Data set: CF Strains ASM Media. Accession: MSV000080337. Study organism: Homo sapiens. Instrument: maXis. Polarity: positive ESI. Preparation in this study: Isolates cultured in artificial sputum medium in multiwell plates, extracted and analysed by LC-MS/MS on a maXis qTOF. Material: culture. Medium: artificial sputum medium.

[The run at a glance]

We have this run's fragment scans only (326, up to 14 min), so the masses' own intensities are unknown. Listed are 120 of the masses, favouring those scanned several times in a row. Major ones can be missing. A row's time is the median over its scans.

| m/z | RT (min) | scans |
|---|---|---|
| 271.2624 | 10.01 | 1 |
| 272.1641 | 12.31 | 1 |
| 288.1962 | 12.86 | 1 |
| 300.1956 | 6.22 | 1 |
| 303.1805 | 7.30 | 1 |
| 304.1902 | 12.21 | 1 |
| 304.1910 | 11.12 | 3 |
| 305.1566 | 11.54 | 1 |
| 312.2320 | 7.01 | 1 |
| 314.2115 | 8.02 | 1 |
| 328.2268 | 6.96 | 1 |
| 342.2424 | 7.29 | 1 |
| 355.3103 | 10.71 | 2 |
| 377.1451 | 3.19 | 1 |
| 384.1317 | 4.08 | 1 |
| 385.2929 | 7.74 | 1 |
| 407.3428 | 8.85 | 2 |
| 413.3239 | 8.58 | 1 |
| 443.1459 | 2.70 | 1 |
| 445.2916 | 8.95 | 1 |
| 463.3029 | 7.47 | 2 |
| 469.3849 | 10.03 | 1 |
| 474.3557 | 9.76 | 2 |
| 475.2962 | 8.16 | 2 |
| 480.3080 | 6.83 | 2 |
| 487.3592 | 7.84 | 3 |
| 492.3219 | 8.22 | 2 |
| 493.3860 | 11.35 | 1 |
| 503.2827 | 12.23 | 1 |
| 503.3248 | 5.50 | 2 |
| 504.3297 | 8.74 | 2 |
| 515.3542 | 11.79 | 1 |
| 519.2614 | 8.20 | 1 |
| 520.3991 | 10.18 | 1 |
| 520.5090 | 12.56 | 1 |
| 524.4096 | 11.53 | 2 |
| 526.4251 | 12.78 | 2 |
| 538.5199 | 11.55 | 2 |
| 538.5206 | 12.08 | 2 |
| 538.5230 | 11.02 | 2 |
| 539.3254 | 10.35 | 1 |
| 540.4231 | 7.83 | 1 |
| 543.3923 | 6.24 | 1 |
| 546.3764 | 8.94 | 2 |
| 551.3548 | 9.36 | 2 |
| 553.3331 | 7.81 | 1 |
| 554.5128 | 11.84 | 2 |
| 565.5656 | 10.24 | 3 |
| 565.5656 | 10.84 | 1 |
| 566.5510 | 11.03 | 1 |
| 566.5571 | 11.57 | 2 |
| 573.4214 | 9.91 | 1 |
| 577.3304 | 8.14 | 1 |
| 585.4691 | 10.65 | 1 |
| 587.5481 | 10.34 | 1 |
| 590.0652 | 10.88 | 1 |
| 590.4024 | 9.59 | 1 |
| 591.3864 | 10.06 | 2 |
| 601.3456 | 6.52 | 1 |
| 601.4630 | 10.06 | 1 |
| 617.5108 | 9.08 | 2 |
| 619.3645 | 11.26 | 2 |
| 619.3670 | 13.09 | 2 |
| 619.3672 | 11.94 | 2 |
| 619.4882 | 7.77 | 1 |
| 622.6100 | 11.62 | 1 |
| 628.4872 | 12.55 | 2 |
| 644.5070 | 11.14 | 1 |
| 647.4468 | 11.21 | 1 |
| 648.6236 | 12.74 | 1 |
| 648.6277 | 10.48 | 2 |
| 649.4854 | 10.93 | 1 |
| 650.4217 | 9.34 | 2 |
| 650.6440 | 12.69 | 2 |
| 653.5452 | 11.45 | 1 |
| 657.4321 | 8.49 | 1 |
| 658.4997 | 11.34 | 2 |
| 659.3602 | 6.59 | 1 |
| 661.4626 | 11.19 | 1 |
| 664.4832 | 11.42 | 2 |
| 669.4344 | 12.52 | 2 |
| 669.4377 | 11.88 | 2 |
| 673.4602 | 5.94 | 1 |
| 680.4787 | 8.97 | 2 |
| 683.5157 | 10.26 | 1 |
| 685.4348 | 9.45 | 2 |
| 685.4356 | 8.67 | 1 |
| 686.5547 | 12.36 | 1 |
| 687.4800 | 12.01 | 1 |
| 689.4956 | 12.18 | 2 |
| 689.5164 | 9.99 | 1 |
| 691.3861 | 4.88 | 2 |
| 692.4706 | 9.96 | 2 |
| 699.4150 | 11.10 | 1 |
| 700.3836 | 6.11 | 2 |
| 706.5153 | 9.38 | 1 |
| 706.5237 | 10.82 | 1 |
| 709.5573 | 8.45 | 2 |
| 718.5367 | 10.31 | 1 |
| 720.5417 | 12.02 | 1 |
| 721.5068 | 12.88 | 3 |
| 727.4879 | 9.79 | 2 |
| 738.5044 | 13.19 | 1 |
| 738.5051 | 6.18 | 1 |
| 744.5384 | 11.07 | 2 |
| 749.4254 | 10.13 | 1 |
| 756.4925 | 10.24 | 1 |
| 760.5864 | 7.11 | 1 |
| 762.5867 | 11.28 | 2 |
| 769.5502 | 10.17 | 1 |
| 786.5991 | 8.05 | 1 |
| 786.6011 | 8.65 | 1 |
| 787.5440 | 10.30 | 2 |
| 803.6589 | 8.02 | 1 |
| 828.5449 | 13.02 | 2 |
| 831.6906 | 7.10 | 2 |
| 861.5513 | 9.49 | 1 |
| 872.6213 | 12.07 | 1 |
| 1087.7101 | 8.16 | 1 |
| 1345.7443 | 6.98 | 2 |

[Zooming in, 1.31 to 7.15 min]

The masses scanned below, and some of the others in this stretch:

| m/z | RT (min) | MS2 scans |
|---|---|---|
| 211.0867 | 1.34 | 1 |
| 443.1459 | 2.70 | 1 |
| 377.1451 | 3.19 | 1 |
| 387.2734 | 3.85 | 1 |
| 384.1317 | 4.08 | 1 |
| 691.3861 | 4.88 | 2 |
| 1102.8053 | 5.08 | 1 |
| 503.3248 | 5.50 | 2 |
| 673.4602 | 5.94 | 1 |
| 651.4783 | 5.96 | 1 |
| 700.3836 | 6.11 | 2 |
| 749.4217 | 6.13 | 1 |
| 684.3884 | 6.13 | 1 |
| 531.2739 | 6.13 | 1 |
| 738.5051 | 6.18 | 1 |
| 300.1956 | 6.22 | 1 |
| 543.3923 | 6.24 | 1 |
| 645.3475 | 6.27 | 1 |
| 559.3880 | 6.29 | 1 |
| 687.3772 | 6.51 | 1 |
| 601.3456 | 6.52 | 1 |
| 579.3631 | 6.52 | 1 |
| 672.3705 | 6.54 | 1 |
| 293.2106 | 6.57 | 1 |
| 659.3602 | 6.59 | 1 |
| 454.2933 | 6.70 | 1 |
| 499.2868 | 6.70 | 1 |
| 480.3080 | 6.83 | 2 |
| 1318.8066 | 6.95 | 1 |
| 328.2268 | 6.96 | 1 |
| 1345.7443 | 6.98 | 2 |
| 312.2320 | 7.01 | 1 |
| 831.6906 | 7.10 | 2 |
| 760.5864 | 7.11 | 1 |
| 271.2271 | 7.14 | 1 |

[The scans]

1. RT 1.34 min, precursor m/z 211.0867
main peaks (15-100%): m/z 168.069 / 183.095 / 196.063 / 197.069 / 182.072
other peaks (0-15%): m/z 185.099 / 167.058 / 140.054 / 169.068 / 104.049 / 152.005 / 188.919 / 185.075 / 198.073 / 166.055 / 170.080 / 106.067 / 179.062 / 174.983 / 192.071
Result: Ion C13H11N2O+, likely [M+H]+ of C13H10N2O; structure open.

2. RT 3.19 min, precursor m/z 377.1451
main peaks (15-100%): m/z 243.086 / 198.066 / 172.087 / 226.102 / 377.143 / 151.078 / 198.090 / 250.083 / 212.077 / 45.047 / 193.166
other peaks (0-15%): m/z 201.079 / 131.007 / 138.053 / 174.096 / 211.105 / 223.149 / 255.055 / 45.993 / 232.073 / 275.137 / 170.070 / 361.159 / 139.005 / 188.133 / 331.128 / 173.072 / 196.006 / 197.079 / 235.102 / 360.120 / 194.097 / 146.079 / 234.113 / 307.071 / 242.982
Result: [M+H]+ of C17H20N4O6; best candidate, uncertain: Riboflavin, Cc1cc2nc3c(=O)[nH]c(=O)nc-3n(CC(O)C(O)C(O)CO)c2cc1C.
Structure candidates for C17H20N4O6 [M+H]+, most likely first:
  Riboflavin, Cc1cc2nc3c(=O)[nH]c(=O)nc-3n(CC(O)C(O)C(O)CO)c2cc1C (0.62)
  Cc1ccc2c(nc3c(=O)[nH]c(=O)nc-3n2CC(O)C(O)C(O)CO)c1C (0.10)
  not listed (0.28)
Peak formulas, by exact mass:
  172.087: C10H10N3+
  173.072: C10H9N2O+
  194.097: C14H12N+ (C3H9N3O6 lost)
  197.079: C5H13N2O6+ (C12H8N2 lost)
  198.066: C11H8N3O+ (C6H13NO5 lost)
  234.113: C13H16NO3+ (C4H5N3O3 lost)
  235.102: C7H15N4O5+ (C10H6O lost)
  250.083: C11H12N3O4+ (C6H9NO2 lost)
  360.120: C17H18N3O6+ (NH3 lost)
  377.143: precursor

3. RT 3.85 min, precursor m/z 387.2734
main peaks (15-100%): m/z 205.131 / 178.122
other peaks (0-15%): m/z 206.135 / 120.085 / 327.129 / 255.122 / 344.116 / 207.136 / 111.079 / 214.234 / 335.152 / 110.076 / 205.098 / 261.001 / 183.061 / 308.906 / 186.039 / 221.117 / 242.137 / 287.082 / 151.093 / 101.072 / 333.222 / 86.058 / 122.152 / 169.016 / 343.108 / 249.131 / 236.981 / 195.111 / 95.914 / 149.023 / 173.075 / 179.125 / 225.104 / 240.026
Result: Composition C20H36N4NaO2+; not identified further. This scan alone may not settle the call.
Peak formulas, by exact mass:
  101.072: C4H9N2O+
  111.079: C5H12NaO+
  195.111: C8H16N2NaO2+ (C12H20N2 lost)
  205.131: C10H18N2NaO+ (C10H18N2O lost)
  249.131: C10H18N4NaO2+ (C10H18 lost)

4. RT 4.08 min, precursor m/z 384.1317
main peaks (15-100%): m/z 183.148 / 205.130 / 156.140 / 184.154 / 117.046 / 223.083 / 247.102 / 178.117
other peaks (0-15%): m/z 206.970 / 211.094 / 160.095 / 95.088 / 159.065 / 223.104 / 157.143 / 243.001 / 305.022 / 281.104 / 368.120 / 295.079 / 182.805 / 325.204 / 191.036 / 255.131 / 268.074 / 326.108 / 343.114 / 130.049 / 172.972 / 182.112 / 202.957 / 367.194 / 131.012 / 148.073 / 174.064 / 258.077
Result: Small ions: 156.140 C9H18NO+. No formula scored well. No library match.

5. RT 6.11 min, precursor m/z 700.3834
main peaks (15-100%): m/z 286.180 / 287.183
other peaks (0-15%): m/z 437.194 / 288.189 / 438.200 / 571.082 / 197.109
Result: No formula scored well. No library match.

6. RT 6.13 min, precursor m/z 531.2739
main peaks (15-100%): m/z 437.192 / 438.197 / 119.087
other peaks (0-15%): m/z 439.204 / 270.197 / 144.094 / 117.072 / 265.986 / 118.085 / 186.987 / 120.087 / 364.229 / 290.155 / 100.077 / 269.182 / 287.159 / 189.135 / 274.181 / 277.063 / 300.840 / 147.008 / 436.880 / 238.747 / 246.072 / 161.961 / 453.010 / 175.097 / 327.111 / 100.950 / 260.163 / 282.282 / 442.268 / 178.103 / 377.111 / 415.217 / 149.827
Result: Small ions: 119.087 C9H11+, 118.085 C5H12NO2+. No formula scored well. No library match.

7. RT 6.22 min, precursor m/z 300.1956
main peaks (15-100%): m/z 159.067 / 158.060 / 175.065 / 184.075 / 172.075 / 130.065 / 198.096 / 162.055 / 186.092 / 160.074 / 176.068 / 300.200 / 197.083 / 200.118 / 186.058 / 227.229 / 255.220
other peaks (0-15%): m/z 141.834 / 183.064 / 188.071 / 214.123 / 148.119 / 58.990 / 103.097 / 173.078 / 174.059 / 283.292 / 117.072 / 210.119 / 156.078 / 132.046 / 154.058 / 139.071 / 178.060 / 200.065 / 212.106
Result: Small ions: 130.065 C9H8N+, 103.097 C3H11N4+. No formula scored well. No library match.

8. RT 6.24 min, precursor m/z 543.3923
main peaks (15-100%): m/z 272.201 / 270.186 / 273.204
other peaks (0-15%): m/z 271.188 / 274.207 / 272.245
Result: Ion formula probably C36H51N2O2+.
Peak formulas, by exact mass:
  270.186: C18H24NO+
  272.201: C18H26NO+

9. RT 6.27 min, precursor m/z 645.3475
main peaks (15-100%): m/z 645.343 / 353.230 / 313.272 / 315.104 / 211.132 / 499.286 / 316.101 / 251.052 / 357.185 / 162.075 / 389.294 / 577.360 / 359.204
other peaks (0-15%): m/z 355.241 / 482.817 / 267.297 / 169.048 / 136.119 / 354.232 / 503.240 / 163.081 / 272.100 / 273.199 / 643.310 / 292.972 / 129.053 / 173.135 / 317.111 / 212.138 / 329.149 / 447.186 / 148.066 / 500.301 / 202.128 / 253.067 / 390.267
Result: Ion formula probably C30H54NaO13+. This scan alone may not settle the call.
Structure candidates for C30H54O13 [M+Na]+, most likely first:
  CCCCCCCC(CC(=O)OC(CCCCC)CC(=O)O)OC1OC(C)C(O)C(O)C1OC1OC(C)C(O)C(O)C1O (0.06)
  CCCCCCC(CC(=O)O)OC(=O)CC(CCCCCC)OC1OC(C)C(O)C(O)C1OC1OC(C)C(O)C(O)C1O (0.05)
  CCCCCCCC(CC(=O)O)OC(=O)CC(CCCCC)OC1OC(C)C(O)C(O)C1OC1OC(C)C(O)C(O)C1O (0.03)
  not listed (0.86)
Peak formulas, by exact mass:
  251.052: C10H12NaO6+
  313.272: C19H37O3+
  357.185: C16H30NaO7+
  499.286: C24H44NaO9+ (C6H10O4 lost)
  645.343: precursor

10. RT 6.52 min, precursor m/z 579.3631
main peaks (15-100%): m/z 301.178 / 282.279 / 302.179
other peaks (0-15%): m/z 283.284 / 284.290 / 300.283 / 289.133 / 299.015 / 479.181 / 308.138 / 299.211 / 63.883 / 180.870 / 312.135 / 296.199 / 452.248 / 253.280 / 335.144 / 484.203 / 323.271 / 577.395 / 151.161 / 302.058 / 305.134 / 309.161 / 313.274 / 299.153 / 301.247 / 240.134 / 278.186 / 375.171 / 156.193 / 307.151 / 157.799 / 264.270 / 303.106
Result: Composition C34H52NaO6+; not identified further. This scan alone may not settle the call.

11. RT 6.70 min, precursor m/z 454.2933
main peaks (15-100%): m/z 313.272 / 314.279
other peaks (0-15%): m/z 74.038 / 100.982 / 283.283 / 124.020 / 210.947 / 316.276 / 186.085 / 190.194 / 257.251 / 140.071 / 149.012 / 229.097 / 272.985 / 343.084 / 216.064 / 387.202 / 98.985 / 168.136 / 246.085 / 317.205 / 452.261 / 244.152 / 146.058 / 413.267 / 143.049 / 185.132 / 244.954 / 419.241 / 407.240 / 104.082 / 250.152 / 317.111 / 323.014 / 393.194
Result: lysophosphatidylethanolamine; LPE 16:0; C21H44NO7P; [M+H]+.
Peak formulas, by exact mass:
  98.985: H4O4P+
  140.071: C7H10NO2+
  143.049: C10H7O+
  185.132: C14H17+
  229.097: C11H18O3P+
  313.272: C19H37O3+ (C2H8NO4P lost)
  413.267: C19H42O7P+ (C2H3N lost)

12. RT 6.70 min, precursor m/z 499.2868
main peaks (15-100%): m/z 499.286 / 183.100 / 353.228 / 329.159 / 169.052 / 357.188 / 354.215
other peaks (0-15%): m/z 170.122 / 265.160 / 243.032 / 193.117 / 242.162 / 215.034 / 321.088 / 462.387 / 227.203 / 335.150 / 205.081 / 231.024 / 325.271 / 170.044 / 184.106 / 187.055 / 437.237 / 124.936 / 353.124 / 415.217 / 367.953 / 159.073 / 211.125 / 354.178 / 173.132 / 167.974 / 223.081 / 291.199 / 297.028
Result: Composition C24H44NaO9+; not identified further. This scan alone may not settle the call.

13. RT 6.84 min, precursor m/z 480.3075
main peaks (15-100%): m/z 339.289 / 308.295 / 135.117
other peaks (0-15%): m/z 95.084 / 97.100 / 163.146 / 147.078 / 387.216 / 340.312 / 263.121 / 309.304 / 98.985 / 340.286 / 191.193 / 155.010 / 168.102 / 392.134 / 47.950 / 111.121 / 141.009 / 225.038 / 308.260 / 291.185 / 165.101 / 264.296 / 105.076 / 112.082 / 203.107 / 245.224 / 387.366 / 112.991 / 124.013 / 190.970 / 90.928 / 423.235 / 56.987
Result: lysophosphatidylethanolamine; LPE 18:1; C23H46NO7P; [M+H]+.
Peak formulas, by exact mass:
  98.985: H4O4P+
  135.117: C10H15+
  155.010: C3H8O5P+
  168.102: C9H14NO2+
  203.107: C13H15O2+
  245.224: C18H29+
  308.260: C19H34NO2+
  308.295: C20H38NO+ (C3H9O6P lost)
  339.289: C21H39O3+ (C2H8NO4P lost)
  340.286: C20H38NO3+ (C3H9O4P lost)

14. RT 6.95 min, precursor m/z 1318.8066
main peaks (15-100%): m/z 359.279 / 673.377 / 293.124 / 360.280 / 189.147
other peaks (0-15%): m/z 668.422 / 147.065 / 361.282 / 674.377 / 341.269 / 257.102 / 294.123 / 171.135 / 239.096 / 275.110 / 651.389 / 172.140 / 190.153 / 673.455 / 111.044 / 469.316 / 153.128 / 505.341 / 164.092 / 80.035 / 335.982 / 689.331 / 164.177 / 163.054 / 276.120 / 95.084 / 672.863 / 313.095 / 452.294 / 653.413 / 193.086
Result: Ion formula probably C64H120NO26+. Another ion of the same compound would help confirm this.

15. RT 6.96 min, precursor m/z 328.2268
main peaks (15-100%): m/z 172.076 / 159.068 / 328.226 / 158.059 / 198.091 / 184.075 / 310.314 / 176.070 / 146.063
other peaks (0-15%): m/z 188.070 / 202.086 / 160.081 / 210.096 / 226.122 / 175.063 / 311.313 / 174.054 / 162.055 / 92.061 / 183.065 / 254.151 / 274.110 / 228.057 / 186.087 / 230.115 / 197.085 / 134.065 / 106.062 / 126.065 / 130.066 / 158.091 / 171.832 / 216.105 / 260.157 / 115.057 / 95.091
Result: Ion C21H30NO2+, likely [M+H]+ of C21H29NO2; structure open. Class: Quinolines and derivatives.
Structure candidates for C21H29NO2 [M+H]+, most likely first:
  CCCCCCC=CCCCCc1cc(O)c2ccccc2[n+]1[O-] (in silico) (0.09)
  1-hydroxy-3-methyl-2-[(E)-undec-2-enyl]quinolin-4-one, CCCCCCCCC=CCc1c(C)c(=O)c2ccccc2n1O (0.07)
  not listed (0.84)
Peak formulas, by exact mass:
  130.066: C9H8N+ (C12H22O2 lost)
  158.059: C10H8NO+ (C11H22O lost)
  162.055: C9H8NO2+ (C12H22 lost)
  172.076: C11H10NO+ (C10H20O lost)
  174.054: C10H8NO2+ (C11H22 lost)
  176.070: C10H10NO2+ (C11H20 lost)
  184.075: C12H10NO+ (C9H20O lost)
  188.070: C11H10NO2+ (C10H20 lost)
  198.091: C13H12NO+ (C8H18O lost)
  202.086: C12H12NO2+ (C9H18 lost)
  226.122: C15H16NO+ (C6H14O lost)
  328.226: precursor

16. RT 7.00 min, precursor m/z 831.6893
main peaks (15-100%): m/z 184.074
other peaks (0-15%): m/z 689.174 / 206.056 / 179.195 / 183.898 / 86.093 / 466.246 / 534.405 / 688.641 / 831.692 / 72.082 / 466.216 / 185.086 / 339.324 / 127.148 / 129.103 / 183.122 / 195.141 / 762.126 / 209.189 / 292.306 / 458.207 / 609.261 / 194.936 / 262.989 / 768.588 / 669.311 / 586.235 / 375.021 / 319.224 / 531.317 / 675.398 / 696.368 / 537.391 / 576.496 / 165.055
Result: Ion formula probably C47H96N2O7P+.
Peak formulas, by exact mass:
  127.148: C9H19+
  129.103: C6H13N2O+
  165.055: C9H9O3+
  184.074: C5H15NO4P+
  209.189: C14H25O+
  339.324: C22H43O2+
  537.391: C28H58O7P+
  831.692: precursor

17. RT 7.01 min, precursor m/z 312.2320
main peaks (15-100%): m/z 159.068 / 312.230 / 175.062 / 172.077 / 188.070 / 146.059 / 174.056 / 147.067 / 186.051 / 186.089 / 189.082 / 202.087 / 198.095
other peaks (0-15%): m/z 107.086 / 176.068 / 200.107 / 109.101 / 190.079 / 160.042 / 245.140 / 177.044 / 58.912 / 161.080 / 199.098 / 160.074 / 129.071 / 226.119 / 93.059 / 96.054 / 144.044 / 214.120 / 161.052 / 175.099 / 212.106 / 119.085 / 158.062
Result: Ion formula probably C21H30NO+. This scan alone may not settle the call.

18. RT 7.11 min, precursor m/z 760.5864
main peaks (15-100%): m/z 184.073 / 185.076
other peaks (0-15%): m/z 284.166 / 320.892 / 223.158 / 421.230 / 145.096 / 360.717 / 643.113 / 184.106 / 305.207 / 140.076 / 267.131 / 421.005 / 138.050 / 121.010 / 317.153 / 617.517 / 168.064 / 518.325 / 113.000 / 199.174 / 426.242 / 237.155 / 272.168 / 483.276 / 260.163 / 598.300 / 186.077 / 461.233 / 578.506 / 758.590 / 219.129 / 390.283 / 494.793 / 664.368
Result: [M+H]+ of PC 34:1, C42H82NO8P (rule-based lipid annotation).
Peak formulas, by exact mass:
  113.000: CH6O4P+
  184.073: C5H15NO4P+
  260.163: C16H22NO2+
  284.166: C18H22NO2+
  518.325: C26H49NO7P+
  617.517: C39H69O5+

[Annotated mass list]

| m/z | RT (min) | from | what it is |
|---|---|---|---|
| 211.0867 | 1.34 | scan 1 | probably C13H10N2O [M+H]+ |
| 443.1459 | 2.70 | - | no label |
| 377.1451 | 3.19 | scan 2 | tentatively Riboflavin, C17H20N4O6 [M+H]+ |
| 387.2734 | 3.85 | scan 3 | probably C20H36N4NaO2+ |
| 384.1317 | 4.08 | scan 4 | no label |
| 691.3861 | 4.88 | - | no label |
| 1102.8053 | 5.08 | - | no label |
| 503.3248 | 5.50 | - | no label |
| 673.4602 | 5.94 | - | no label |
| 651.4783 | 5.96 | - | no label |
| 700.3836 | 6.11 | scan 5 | no label |
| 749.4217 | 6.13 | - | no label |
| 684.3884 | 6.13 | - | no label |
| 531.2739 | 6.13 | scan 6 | no label |
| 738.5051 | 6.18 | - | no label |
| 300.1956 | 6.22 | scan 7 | no label |
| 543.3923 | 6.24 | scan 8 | tentatively C36H51N2O2+ |
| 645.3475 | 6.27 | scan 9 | tentatively C30H54NaO13+ |
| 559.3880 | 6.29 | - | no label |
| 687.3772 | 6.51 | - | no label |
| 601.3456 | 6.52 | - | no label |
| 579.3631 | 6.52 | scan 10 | probably C34H52NaO6+ |
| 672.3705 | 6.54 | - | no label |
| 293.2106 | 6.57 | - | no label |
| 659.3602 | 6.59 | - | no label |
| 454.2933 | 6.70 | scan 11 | LPE 16:0, C21H44NO7P [M+H]+ |
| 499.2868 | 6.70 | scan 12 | probably C24H44NaO9+ |
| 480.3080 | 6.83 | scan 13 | LPE 18:1, C23H46NO7P [M+H]+ |
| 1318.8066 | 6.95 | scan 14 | tentatively C64H120NO26+ |
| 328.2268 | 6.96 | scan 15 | probably C21H29NO2 [M+H]+ |
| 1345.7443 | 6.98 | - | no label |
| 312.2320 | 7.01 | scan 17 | tentatively C21H30NO+ |
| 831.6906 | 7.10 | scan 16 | tentatively C47H96N2O7P+ |
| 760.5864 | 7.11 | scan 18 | PC 34:1, C42H82NO8P [M+H]+ |
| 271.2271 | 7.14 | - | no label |